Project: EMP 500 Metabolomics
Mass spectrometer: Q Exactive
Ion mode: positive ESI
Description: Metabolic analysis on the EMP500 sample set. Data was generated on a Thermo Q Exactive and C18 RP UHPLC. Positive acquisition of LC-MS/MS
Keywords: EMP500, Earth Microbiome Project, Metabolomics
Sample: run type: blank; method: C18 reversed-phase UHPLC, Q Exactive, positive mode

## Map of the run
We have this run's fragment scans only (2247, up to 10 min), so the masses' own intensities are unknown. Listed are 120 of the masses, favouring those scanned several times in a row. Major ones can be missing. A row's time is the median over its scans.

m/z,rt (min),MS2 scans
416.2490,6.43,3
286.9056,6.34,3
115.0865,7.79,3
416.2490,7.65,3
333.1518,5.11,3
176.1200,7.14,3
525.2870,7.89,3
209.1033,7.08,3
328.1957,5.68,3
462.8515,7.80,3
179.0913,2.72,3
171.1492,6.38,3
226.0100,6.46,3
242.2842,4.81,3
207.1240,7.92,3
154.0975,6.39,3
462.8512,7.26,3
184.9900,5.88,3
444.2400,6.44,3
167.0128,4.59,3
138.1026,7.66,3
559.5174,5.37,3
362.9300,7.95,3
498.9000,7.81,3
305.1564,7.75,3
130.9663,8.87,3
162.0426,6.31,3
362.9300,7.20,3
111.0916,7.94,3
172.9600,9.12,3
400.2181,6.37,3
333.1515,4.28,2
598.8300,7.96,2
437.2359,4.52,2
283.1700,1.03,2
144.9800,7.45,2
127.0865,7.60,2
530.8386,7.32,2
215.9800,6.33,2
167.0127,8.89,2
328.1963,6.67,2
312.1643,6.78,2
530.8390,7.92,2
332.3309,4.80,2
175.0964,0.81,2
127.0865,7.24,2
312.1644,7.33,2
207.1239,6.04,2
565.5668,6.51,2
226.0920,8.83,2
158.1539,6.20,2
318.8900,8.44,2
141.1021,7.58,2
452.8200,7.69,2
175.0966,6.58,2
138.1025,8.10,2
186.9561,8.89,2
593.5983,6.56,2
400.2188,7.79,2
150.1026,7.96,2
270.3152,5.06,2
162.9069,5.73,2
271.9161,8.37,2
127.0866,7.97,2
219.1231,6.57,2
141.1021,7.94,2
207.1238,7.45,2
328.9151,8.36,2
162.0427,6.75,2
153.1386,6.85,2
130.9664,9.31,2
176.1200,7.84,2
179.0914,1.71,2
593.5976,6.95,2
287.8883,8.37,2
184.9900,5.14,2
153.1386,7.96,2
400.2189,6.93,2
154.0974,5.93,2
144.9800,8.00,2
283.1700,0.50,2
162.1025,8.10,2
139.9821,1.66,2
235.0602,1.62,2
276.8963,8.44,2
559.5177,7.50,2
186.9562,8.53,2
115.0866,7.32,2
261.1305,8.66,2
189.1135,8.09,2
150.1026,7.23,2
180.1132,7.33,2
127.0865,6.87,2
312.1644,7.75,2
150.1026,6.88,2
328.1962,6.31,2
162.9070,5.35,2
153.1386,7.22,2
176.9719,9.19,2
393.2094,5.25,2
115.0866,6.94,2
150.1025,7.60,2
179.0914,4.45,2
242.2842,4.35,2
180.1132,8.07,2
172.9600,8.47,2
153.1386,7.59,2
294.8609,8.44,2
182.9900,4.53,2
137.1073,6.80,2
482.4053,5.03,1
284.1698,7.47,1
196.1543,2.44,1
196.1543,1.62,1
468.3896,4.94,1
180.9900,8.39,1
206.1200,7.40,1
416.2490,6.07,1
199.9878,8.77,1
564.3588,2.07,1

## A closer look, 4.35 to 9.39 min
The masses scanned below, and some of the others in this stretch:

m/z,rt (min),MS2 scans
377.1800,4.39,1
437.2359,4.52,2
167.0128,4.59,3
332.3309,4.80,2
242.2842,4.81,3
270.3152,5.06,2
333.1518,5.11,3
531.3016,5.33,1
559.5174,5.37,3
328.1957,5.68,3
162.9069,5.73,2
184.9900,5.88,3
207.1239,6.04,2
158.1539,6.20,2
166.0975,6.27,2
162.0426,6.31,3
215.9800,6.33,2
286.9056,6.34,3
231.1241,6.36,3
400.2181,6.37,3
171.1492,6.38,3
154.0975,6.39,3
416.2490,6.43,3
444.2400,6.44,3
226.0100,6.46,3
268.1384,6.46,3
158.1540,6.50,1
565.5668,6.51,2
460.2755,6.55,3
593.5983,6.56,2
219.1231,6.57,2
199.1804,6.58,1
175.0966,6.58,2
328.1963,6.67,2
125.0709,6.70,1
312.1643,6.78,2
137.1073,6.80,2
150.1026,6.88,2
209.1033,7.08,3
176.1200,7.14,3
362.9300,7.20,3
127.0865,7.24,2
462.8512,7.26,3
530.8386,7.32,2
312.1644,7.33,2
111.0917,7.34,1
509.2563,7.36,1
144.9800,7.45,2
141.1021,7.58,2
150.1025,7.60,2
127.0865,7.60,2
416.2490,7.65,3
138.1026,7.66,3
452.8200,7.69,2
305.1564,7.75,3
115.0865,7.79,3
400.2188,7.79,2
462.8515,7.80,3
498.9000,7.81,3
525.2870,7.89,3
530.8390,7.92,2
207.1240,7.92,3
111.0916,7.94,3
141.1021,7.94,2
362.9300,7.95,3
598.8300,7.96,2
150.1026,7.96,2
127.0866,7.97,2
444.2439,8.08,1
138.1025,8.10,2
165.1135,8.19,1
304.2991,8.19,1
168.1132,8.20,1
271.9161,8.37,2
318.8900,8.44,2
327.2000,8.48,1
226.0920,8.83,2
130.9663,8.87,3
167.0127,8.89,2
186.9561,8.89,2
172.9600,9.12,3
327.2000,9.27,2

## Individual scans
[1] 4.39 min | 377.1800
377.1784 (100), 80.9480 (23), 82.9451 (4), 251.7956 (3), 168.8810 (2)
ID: Ion formula probably C15H30NaO9+. This ion alone may not settle the call.

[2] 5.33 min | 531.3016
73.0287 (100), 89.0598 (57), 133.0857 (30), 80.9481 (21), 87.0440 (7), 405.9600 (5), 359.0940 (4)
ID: Ion formula probably C23H47O13+. (p = 0.70).
Annotated peaks:
  73.0287 = C3H5O2+
  87.0440 = C4H7O2+
  89.0598 = C4H9O2+
Ranked candidates for C23H46O13 [M+H]+:
  O=C(O)CCOCCOCCOCCOCCOCCOCCOCCOCCOCCOCCO: 11%
  O=COCCOCCOCCOCCOCCOCCOCCOCCOCCOCCOCCO (in silico): 7%
  COC(=O)COCCOCCOCCOCCOCCOCCOCCOCCOCCOCCO: 6%
  something else: 76%

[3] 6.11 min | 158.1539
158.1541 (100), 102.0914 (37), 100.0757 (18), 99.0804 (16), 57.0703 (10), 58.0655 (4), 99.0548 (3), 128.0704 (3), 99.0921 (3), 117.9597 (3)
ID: Likely formula C9H19NO ([M+H]+, ion C9H20NO+). (p = 0.92).
Annotated peaks:
  57.0703 = C4H9+
  58.0655 = C3H8N+
  99.0804 = C6H11O+ loss of C3H9N
  100.0757 = C5H10NO+ loss of C4H10
  102.0914 = C5H12NO+ loss of C4H8
  158.1541 = C9H20NO+ (precursor)
Ranked candidates for C9H19NO [M+H]+:
  N,N-dibutylformamide, CCCCN(C=O)CCCC: 8%
  N-heptylacetamide, CCCCCCCNC(C)=O: 5%
  3-methyl-N-propylpentanamide, CCCNC(=O)CC(C)CC: 5%
  something else: 82%

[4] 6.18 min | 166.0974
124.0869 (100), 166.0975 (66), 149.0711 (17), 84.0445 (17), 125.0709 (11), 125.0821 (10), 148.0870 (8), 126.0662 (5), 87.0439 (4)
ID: Composition C8H12N3O+; not identified further. (p = 1.00).
Annotated peaks:
  84.0445 = C4H6NO+ loss of C4H6N2
  124.0869 = C6H10N3+ loss of C2H2O
  125.0709 = C6H9N2O+ loss of C2H3N
  126.0662 = C5H8N3O+ loss of C3H4
  148.0870 = C8H10N3+ loss of H2O
  149.0711 = C8H9N2O+ loss of NH3
  166.0975 = C8H12N3O+ (precursor)

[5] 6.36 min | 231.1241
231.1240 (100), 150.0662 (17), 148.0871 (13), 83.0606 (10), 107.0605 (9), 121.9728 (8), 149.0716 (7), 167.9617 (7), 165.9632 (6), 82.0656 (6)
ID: Composition C12H15N4O+; not identified further. (p = 0.97).
Annotated peaks:
  82.0656 = C5H8N+
  83.0606 = C4H7N2+
  107.0605 = C6H7N2+
  148.0871 = C8H10N3+ loss of C4H5NO
  149.0716 = C8H9N2O+ loss of C4H6N2
  150.0662 = C7H8N3O+ loss of C5H7N
  231.1240 = C12H15N4O+ (precursor)

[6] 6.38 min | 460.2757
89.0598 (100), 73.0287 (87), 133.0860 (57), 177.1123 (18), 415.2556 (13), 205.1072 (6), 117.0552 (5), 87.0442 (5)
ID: Likely formula C19H38O11 ([M+NH4]+, ion C19H42NO11+). (p = 0.96). Likely class: Carboxylic acids and derivatives.
Annotated peaks:
  73.0287 = C3H5O2+
  87.0442 = C4H7O2+
  89.0598 = C4H9O2+
  117.0552 = C5H9O3+
  177.1123 = C8H17O4+
  205.1072 = C9H17O5+
  415.2556 = C18H39O10+ loss of CH3NO
Ranked candidates for C19H38O11 [M+NH4]+:
  O=COCCOCCOCCOCCOCCOCCOCCOCCOCCO (in silico): 21%
  something else: 79%

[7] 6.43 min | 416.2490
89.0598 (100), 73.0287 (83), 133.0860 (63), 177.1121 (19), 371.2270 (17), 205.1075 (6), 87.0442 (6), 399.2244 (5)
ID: Likely formula C17H34O10 ([M+NH4]+, ion C17H38NO10+). (p = 0.90).
Annotated peaks:
  73.0287 = C3H5O2+
  87.0442 = C4H7O2+
  89.0598 = C4H9O2+
  177.1121 = C8H17O4+
  205.1075 = C9H17O5+
  371.2270 = C16H35O9+ loss of CH3NO
  399.2244 = C17H35O10+ loss of NH3
Ranked candidates for C17H34O10 [M+NH4]+:
  O=COCCOCCOCCOCCOCCOCCOCCOCCO (in silico): 21%
  something else: 79%

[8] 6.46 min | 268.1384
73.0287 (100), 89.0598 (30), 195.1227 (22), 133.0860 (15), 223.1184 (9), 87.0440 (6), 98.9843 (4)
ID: Likely formula C10H18O7 ([M+NH4]+, ion C10H22NO7+). (p = 0.97). Likely class: Carboxylic acids and derivatives.
Annotated peaks:
  73.0287 = C3H5O2+
  87.0440 = C4H7O2+
  89.0598 = C4H9O2+
  195.1227 = C8H19O5+ loss of C2H3NO2
  223.1184 = C9H19O6+ loss of CH3NO
Ranked candidates for C10H18O7 [M+NH4]+:
  2-[2-[2-(2-formyloxyethoxy)ethoxy]ethoxy]ethyl formate, O=COCCOCCOCCOCCOC=O: 44%
  O=CC(=O)OCCOCCOCCOCCO (in silico): 6%
  something else: 50%

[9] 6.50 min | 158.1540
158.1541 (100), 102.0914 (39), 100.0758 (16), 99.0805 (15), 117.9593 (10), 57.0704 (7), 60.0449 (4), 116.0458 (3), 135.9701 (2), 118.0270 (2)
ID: Likely formula C9H19NO ([M+H]+, ion C9H20NO+). (p = 0.93).
Annotated peaks:
  57.0704 = C4H9+
  60.0449 = C2H6NO+ loss of C7H14
  99.0805 = C6H11O+ loss of C3H9N
  100.0758 = C5H10NO+ loss of C4H10
  102.0914 = C5H12NO+ loss of C4H8
  158.1541 = C9H20NO+ (precursor)
Ranked candidates for C9H19NO [M+H]+:
  N,N-dibutylformamide, CCCCN(C=O)CCCC: 8%
  N-heptylacetamide, CCCCCCCNC(C)=O: 5%
  3-methyl-N-propylpentanamide, CCCNC(=O)CC(C)CC: 5%
  something else: 82%

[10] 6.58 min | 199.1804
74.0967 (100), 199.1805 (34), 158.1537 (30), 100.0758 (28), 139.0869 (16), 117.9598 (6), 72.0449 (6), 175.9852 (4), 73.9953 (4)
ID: Composition C11H23N2O+; not identified further. (p = 0.98).
Annotated peaks:
  72.0449 = C3H6NO+
  74.0967 = C4H12N+
  100.0758 = C5H10NO+ loss of C6H13N
  158.1537 = C9H20NO+ loss of C2H3N
  199.1805 = C11H23N2O+ (precursor)

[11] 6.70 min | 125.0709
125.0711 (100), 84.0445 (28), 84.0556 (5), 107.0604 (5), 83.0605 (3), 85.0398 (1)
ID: Composition C6H9N2O+; not identified further. (p = 1.00). Likely class: Diazines.
Annotated peaks:
  83.0605 = C4H7N2+ loss of C2H2O
  84.0445 = C4H6NO+ loss of C2H3N
  85.0398 = C3H5N2O+ loss of C3H4
  107.0604 = C6H7N2+ loss of H2O
  125.0711 = C6H9N2O+ (precursor)

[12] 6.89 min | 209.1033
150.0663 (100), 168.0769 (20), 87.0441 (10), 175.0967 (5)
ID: Ion formula probably C9H13N4O2+. (p = 0.63).
Annotated peaks:
  87.0441 = C4H7O2+
  150.0663 = C7H8N3O+ loss of C2H5NO
  168.0769 = C7H10N3O2+ loss of C2H3N

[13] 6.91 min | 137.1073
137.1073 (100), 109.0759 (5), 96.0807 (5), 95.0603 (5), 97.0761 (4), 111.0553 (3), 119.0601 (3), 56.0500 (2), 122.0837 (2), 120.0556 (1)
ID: Composition C8H13N2+; not identified further. (p = 1.00).
Annotated peaks:
  56.0500 = C3H6N+ loss of C5H7N
  95.0603 = C5H7N2+ loss of C3H6
  96.0807 = C6H10N+ loss of C2H3N
  97.0761 = C5H9N2+ loss of C3H4
  109.0759 = C6H9N2+ loss of C2H4
  122.0837 = C7H10N2+•
  137.1073 = C8H13N2+ (precursor)

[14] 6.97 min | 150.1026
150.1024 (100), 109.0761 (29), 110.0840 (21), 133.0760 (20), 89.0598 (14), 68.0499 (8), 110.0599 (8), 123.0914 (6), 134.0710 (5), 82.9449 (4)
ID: Composition C8H12N3+; not identified further. (p = 1.00).
Annotated peaks:
  68.0499 = C4H6N+ loss of C4H6N2
  109.0761 = C6H9N2+ loss of C2H3N
  123.0914 = C7H11N2+ loss of HCN
  134.0710 = C7H8N3+ loss of CH4
  150.1024 = C8H12N3+ (precursor)

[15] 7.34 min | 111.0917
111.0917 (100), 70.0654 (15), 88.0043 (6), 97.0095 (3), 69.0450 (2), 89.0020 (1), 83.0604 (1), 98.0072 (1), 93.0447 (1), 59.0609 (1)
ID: Composition C6H11N2+; not identified further. (p = 1.00).
Annotated peaks:
  59.0609 = C2H7N2+ loss of C4H4
  69.0450 = C3H5N2+ loss of C3H6
  70.0654 = C4H8N+ loss of C2H3N
  83.0604 = C4H7N2+ loss of C2H4
  111.0917 = C6H11N2+ (precursor)

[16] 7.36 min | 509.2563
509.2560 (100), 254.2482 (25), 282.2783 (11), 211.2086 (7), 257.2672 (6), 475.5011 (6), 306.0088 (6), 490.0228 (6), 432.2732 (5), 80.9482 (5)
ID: Composition C21H42NaO12+; not identified further. This ion alone may not settle the call.

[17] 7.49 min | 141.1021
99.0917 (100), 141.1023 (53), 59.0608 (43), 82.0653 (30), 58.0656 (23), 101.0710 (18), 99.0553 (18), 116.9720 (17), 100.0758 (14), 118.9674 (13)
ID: Composition C7H13N2O+; not identified further. (p = 1.00).
Annotated peaks:
  58.0656 = C3H8N+ loss of C4H5NO
  59.0608 = C2H7N2+ loss of C5H6O
  82.0653 = C5H8N+ loss of C2H5NO
  99.0553 = C4H7N2O+ loss of C3H6
  99.0917 = C5H11N2+ loss of C2H2O
  100.0758 = C5H10NO+ loss of C2H3N
  101.0710 = C4H9N2O+ loss of C3H4
  141.1023 = C7H13N2O+ (precursor)

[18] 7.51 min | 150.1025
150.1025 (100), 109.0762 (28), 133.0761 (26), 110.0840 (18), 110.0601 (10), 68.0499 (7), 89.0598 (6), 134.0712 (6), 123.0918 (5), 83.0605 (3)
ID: Composition C8H12N3+; not identified further. (p = 1.00).
Annotated peaks:
  68.0499 = C4H6N+ loss of C4H6N2
  83.0605 = C4H7N2+ loss of C4H5N
  109.0762 = C6H9N2+ loss of C2H3N
  123.0918 = C7H11N2+ loss of HCN
  134.0712 = C7H8N3+ loss of CH4
  150.1025 = C8H12N3+ (precursor)

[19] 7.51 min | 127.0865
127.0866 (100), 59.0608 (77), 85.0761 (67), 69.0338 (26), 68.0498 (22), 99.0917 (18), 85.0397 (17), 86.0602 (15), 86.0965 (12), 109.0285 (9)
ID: Likely formula C6H10N2O ([M+H]+, ion C6H11N2O+). (p = 0.91).
Annotated peaks:
  59.0608 = C2H7N2+ loss of C4H4O
  68.0498 = C4H6N+ loss of C2H5NO
  69.0338 = C4H5O+ loss of C2H6N2
  85.0397 = C3H5N2O+ loss of C3H6
  85.0761 = C4H9N2+ loss of C2H2O
  86.0602 = C4H8NO+ loss of C2H3N
  99.0917 = C5H11N2+ loss of CO
  127.0866 = C6H11N2O+ (precursor)
Ranked candidates for C6H10N2O [M+H]+:
  2,4-dimethyl-4,5-dihydro-1H-pyrimidin-6-one, CC1=NC(C)CC(=O)N1: 45%
  2-methyl-1,4,5,6-tetrahydro-1,3-diazepin-7-one, CC1=NCCCC(=O)N1: 6%
  something else: 49%

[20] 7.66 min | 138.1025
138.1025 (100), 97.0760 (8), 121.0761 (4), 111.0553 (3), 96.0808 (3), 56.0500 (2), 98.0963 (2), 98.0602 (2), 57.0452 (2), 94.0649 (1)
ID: Composition C7H12N3+; not identified further. (p = 1.00).
Annotated peaks:
  56.0500 = C3H6N+ loss of C4H6N2
  57.0452 = C2H5N2+ loss of C5H7N
  94.0649 = C6H8N+ loss of CH4N2
  96.0808 = C6H10N+ loss of CH2N2
  97.0760 = C5H9N2+ loss of C2H3N
  98.0963 = C6H12N+ loss of CN2
  121.0761 = C7H9N2+ loss of NH3
  138.1025 = C7H12N3+ (precursor)

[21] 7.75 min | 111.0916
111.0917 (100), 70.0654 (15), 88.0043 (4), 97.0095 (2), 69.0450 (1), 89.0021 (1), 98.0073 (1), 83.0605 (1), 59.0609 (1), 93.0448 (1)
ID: Composition C6H11N2+; not identified further. (p = 1.00).
Annotated peaks:
  59.0609 = C2H7N2+ loss of C4H4
  69.0450 = C3H5N2+ loss of C3H6
  70.0654 = C4H8N+ loss of C2H3N
  83.0605 = C4H7N2+ loss of C2H4
  111.0917 = C6H11N2+ (precursor)

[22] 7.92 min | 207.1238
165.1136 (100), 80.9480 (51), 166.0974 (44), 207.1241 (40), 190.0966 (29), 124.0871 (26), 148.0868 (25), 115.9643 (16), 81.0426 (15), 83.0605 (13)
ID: Composition C10H15N4O+; not identified further. (p = 1.00).
Annotated peaks:
  83.0605 = C4H7N2+
  124.0871 = C6H10N3+ loss of C4H5NO
  148.0868 = C8H10N3+ loss of C2H5NO
  165.1136 = C8H13N4+ loss of C2H2O
  166.0974 = C8H12N3O+ loss of C2H3N
  190.0966 = C10H12N3O+ loss of NH3
  207.1241 = C10H15N4O+ (precursor)

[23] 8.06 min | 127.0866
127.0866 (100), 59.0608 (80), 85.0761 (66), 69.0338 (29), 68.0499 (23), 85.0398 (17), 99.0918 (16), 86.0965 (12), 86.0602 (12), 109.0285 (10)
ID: Likely formula C6H10N2O ([M+H]+, ion C6H11N2O+). (p = 0.91).
Annotated peaks:
  59.0608 = C2H7N2+ loss of C4H4O
  68.0499 = C4H6N+ loss of C2H5NO
  69.0338 = C4H5O+ loss of C2H6N2
  85.0398 = C3H5N2O+ loss of C3H6
  85.0761 = C4H9N2+ loss of C2H2O
  86.0602 = C4H8NO+ loss of C2H3N
  99.0918 = C5H11N2+ loss of CO
  127.0866 = C6H11N2O+ (precursor)
Ranked candidates for C6H10N2O [M+H]+:
  2,4-dimethyl-4,5-dihydro-1H-pyrimidin-6-one, CC1=NC(C)CC(=O)N1: 45%
  2-methyl-1,4,5,6-tetrahydro-1,3-diazepin-7-one, CC1=NCCCC(=O)N1: 6%
  something else: 49%

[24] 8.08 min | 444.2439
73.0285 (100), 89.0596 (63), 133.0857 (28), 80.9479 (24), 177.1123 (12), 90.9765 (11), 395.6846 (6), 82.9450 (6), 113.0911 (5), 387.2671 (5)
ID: Likely formula C18H34O11 ([M+NH4]+, ion C18H38NO11+). (p = 0.79). Likely class: Carboxylic acids and derivatives.
Annotated peaks:
  73.0285 = C3H5O2+
  89.0596 = C4H9O2+
  177.1123 = C8H17O4+
Ranked candidates for C18H34O11 [M+NH4]+:
  O=C(O)CCOCCOCCOCCOCCOCCOCCOCCC(=O)O: 15%
  O=COCCOCCOCCOCCOCCOCCOCCOCCOC=O (in silico): 14%
  something else: 71%

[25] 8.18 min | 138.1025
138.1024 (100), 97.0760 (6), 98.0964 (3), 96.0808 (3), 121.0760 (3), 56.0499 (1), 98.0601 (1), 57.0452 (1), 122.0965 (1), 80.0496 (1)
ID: Composition C7H12N3+; not identified further. (p = 1.00).
Annotated peaks:
  56.0499 = C3H6N+ loss of C4H6N2
  57.0452 = C2H5N2+ loss of C5H7N
  80.0496 = C5H6N+ loss of C2H6N2
  96.0808 = C6H10N+ loss of CH2N2
  97.0760 = C5H9N2+ loss of C2H3N
  98.0964 = C6H12N+ loss of CN2
  121.0760 = C7H9N2+ loss of NH3
  138.1024 = C7H12N3+ (precursor)

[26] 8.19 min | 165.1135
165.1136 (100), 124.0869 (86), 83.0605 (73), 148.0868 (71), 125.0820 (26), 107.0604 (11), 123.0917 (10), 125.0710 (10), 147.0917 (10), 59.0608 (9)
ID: Composition C8H13N4+; not identified further. (p = 1.00).
Annotated peaks:
  59.0608 = C2H7N2+
  83.0605 = C4H7N2+ loss of C4H6N2
  107.0604 = C6H7N2+ loss of C2H6N2
  123.0917 = C7H11N2+ loss of CH2N2
  124.0869 = C6H10N3+ loss of C2H3N
  125.0820 = C5H9N4+ loss of C3H4
  148.0868 = C8H10N3+ loss of NH3
  165.1136 = C8H13N4+ (precursor)

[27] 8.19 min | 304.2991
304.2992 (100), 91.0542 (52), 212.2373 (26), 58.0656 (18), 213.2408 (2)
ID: [M]+ of C21H38N: Benzododecinium, CCCCCCCCCCCC[N+](C)(C)Cc1ccccc1, or an isomer much like it. (p = 0.96). Likely class: Benzene and substituted derivatives.
Annotated peaks:
  58.0656 = C3H8N+
  91.0542 = C7H7+
  212.2373 = C14H30N+ loss of C7H8
  304.2992 = C21H38N+ (precursor)
Ranked candidates for C21H38N [M]+:
  Benzododecinium, CCCCCCCCCCCC[N+](C)(C)Cc1ccccc1: 48%
  something else: 52%

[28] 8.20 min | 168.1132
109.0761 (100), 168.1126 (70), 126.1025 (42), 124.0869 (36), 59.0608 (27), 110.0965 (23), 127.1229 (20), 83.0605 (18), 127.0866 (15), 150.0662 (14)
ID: Likely formula C8H13N3O ([M+H]+, ion C8H14N3O+). (p = 0.83).
Annotated peaks:
  59.0608 = C2H7N2+
  83.0605 = C4H7N2+ loss of C4H7NO
  109.0761 = C6H9N2+ loss of C2H5NO
  110.0965 = C7H12N+ loss of CH2N2O
  124.0869 = C6H10N3+ loss of C2H4O
  126.1025 = C6H12N3+ loss of C2H2O
  127.0866 = C6H11N2O+ loss of C2H3N
  168.1126 = C8H14N3O+ (precursor)

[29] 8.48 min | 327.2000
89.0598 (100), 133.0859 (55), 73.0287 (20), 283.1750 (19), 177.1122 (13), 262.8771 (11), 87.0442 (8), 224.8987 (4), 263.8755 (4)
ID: [M+H]+ of C14H30O8: heptaethylene glycol, OCCOCCOCCOCCOCCOCCOCCO, or an isomer much like it. (p = 0.95).
Annotated peaks:
  73.0287 = C3H5O2+
  87.0442 = C4H7O2+
  89.0598 = C4H9O2+
  177.1122 = C8H17O4+
  283.1750 = C12H27O7+ loss of C2H4O
Ranked candidates for C14H30O8 [M+H]+:
  heptaethylene glycol, OCCOCCOCCOCCOCCOCCOCCO: 49%
  something else: 51%

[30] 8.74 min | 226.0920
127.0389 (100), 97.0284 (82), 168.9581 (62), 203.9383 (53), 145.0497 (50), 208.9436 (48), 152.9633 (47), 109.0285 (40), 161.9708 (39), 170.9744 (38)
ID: Likely formula C7H12O7 ([M+NH4]+, ion C7H16NO7+). (p = 0.98).
Annotated peaks:
  97.0284 = C5H5O2+
  109.0285 = C6H5O2+
  127.0389 = C6H7O3+
  145.0497 = C6H9O4+
Ranked candidates for C7H12O7 [M+NH4]+:
  [(2R,3R,4S,5R)-2,3,4,5-tetrahydroxy-6-oxohexyl] formate, O=COCC(O)C(O)C(O)C(O)C=O: 16%
  (2,3,4,5,6-pentahydroxycyclohexyl) formate, O=COC1C(O)C(O)C(O)C(O)C1O: 10%
  something else: 74%

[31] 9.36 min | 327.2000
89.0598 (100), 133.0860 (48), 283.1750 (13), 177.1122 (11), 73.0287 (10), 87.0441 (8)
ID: [M+H]+ of C14H30O8: heptaethylene glycol, OCCOCCOCCOCCOCCOCCOCCO, or an isomer much like it. (p = 0.96).
Annotated peaks:
  73.0287 = C3H5O2+
  87.0441 = C4H7O2+
  89.0598 = C4H9O2+
  177.1122 = C8H17O4+
  283.1750 = C12H27O7+ loss of C2H4O
Ranked candidates for C14H30O8 [M+H]+:
  heptaethylene glycol, OCCOCCOCCOCCOCCOCCOCCO: 50%
  something else: 50%

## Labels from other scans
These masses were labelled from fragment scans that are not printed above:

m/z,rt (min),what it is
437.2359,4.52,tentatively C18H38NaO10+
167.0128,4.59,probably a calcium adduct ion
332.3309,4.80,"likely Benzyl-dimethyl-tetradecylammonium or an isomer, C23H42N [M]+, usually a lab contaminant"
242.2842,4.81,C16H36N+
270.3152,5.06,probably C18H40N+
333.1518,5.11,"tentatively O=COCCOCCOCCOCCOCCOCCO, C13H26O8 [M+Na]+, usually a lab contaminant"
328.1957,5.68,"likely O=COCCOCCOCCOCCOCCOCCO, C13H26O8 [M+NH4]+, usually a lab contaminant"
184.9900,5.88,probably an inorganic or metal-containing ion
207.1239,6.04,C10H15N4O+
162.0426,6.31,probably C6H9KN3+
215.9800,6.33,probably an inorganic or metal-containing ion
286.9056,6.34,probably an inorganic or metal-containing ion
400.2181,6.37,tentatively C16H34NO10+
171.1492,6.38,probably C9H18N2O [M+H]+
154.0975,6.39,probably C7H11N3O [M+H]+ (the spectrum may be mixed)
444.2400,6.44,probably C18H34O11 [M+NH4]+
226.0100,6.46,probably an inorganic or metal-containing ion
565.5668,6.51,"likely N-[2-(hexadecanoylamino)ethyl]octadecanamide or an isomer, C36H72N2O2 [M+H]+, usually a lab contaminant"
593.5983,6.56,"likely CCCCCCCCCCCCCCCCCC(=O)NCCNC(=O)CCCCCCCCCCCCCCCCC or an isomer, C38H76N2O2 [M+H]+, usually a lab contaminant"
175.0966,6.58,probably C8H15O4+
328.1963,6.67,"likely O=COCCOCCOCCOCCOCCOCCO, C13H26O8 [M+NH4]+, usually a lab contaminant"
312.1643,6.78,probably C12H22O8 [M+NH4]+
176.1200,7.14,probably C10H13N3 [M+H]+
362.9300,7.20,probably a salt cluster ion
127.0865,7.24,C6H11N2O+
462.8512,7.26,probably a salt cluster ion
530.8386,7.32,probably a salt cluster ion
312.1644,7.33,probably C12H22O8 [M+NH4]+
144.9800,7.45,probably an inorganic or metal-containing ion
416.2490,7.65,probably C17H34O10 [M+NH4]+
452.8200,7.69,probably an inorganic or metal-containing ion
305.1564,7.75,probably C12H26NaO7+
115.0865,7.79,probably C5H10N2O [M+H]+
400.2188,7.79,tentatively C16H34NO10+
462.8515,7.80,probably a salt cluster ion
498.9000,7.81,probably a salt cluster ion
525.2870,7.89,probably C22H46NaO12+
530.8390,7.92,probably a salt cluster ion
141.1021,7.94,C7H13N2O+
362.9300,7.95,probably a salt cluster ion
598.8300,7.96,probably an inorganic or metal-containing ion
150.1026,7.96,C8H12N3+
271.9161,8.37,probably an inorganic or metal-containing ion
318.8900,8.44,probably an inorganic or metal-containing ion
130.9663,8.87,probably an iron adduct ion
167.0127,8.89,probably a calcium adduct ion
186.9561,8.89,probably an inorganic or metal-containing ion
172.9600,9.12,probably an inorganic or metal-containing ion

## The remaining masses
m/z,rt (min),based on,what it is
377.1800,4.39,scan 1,tentatively C15H30NaO9+
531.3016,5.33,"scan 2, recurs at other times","tentatively C23H47O13+ (perhaps background, or a peak's tail)"
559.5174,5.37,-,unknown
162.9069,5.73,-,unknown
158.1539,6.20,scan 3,probably C9H19NO [M+H]+
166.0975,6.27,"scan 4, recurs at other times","C8H12N3O+ (perhaps background, or a peak's tail)"
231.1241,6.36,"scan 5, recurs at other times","C12H15N4O+ (perhaps background, or a peak's tail)"
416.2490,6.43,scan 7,probably C17H34O10 [M+NH4]+
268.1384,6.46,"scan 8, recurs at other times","probably C10H18O7 [M+NH4]+ (perhaps background, or a peak's tail)"
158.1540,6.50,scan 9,probably C9H19NO [M+H]+
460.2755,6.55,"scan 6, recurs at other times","probably C19H38O11 [M+NH4]+ (perhaps background, or a peak's tail)"
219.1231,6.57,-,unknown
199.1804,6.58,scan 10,C11H23N2O+
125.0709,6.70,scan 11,C6H9N2O+
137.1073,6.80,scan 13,C8H13N2+
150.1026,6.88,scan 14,C8H12N3+
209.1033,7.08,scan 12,tentatively C9H13N4O2+
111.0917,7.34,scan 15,C6H11N2+
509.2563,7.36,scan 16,probably C21H42NaO12+
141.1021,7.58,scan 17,C7H13N2O+
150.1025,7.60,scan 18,C8H12N3+
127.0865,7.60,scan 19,probably C6H10N2O [M+H]+
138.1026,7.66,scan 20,C7H12N3+
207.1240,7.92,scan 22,C10H15N4O+
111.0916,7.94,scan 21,C6H11N2+
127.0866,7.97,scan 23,probably C6H10N2O [M+H]+
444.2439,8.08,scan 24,probably C18H34O11 [M+NH4]+
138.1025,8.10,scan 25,C7H12N3+
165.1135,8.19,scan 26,C8H13N4+
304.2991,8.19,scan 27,"Benzododecinium or an isomer, C21H38N [M]+, usually a lab contaminant"
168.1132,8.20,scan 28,probably C8H13N3O [M+H]+
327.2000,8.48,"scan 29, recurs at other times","heptaethylene glycol or an isomer, C14H30O8 [M+H]+, usually a lab contaminant (perhaps background, or a peak's tail)"
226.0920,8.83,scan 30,probably C7H12O7 [M+NH4]+
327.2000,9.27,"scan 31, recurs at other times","heptaethylene glycol or an isomer, C14H30O8 [M+H]+, usually a lab contaminant (perhaps background, or a peak's tail)"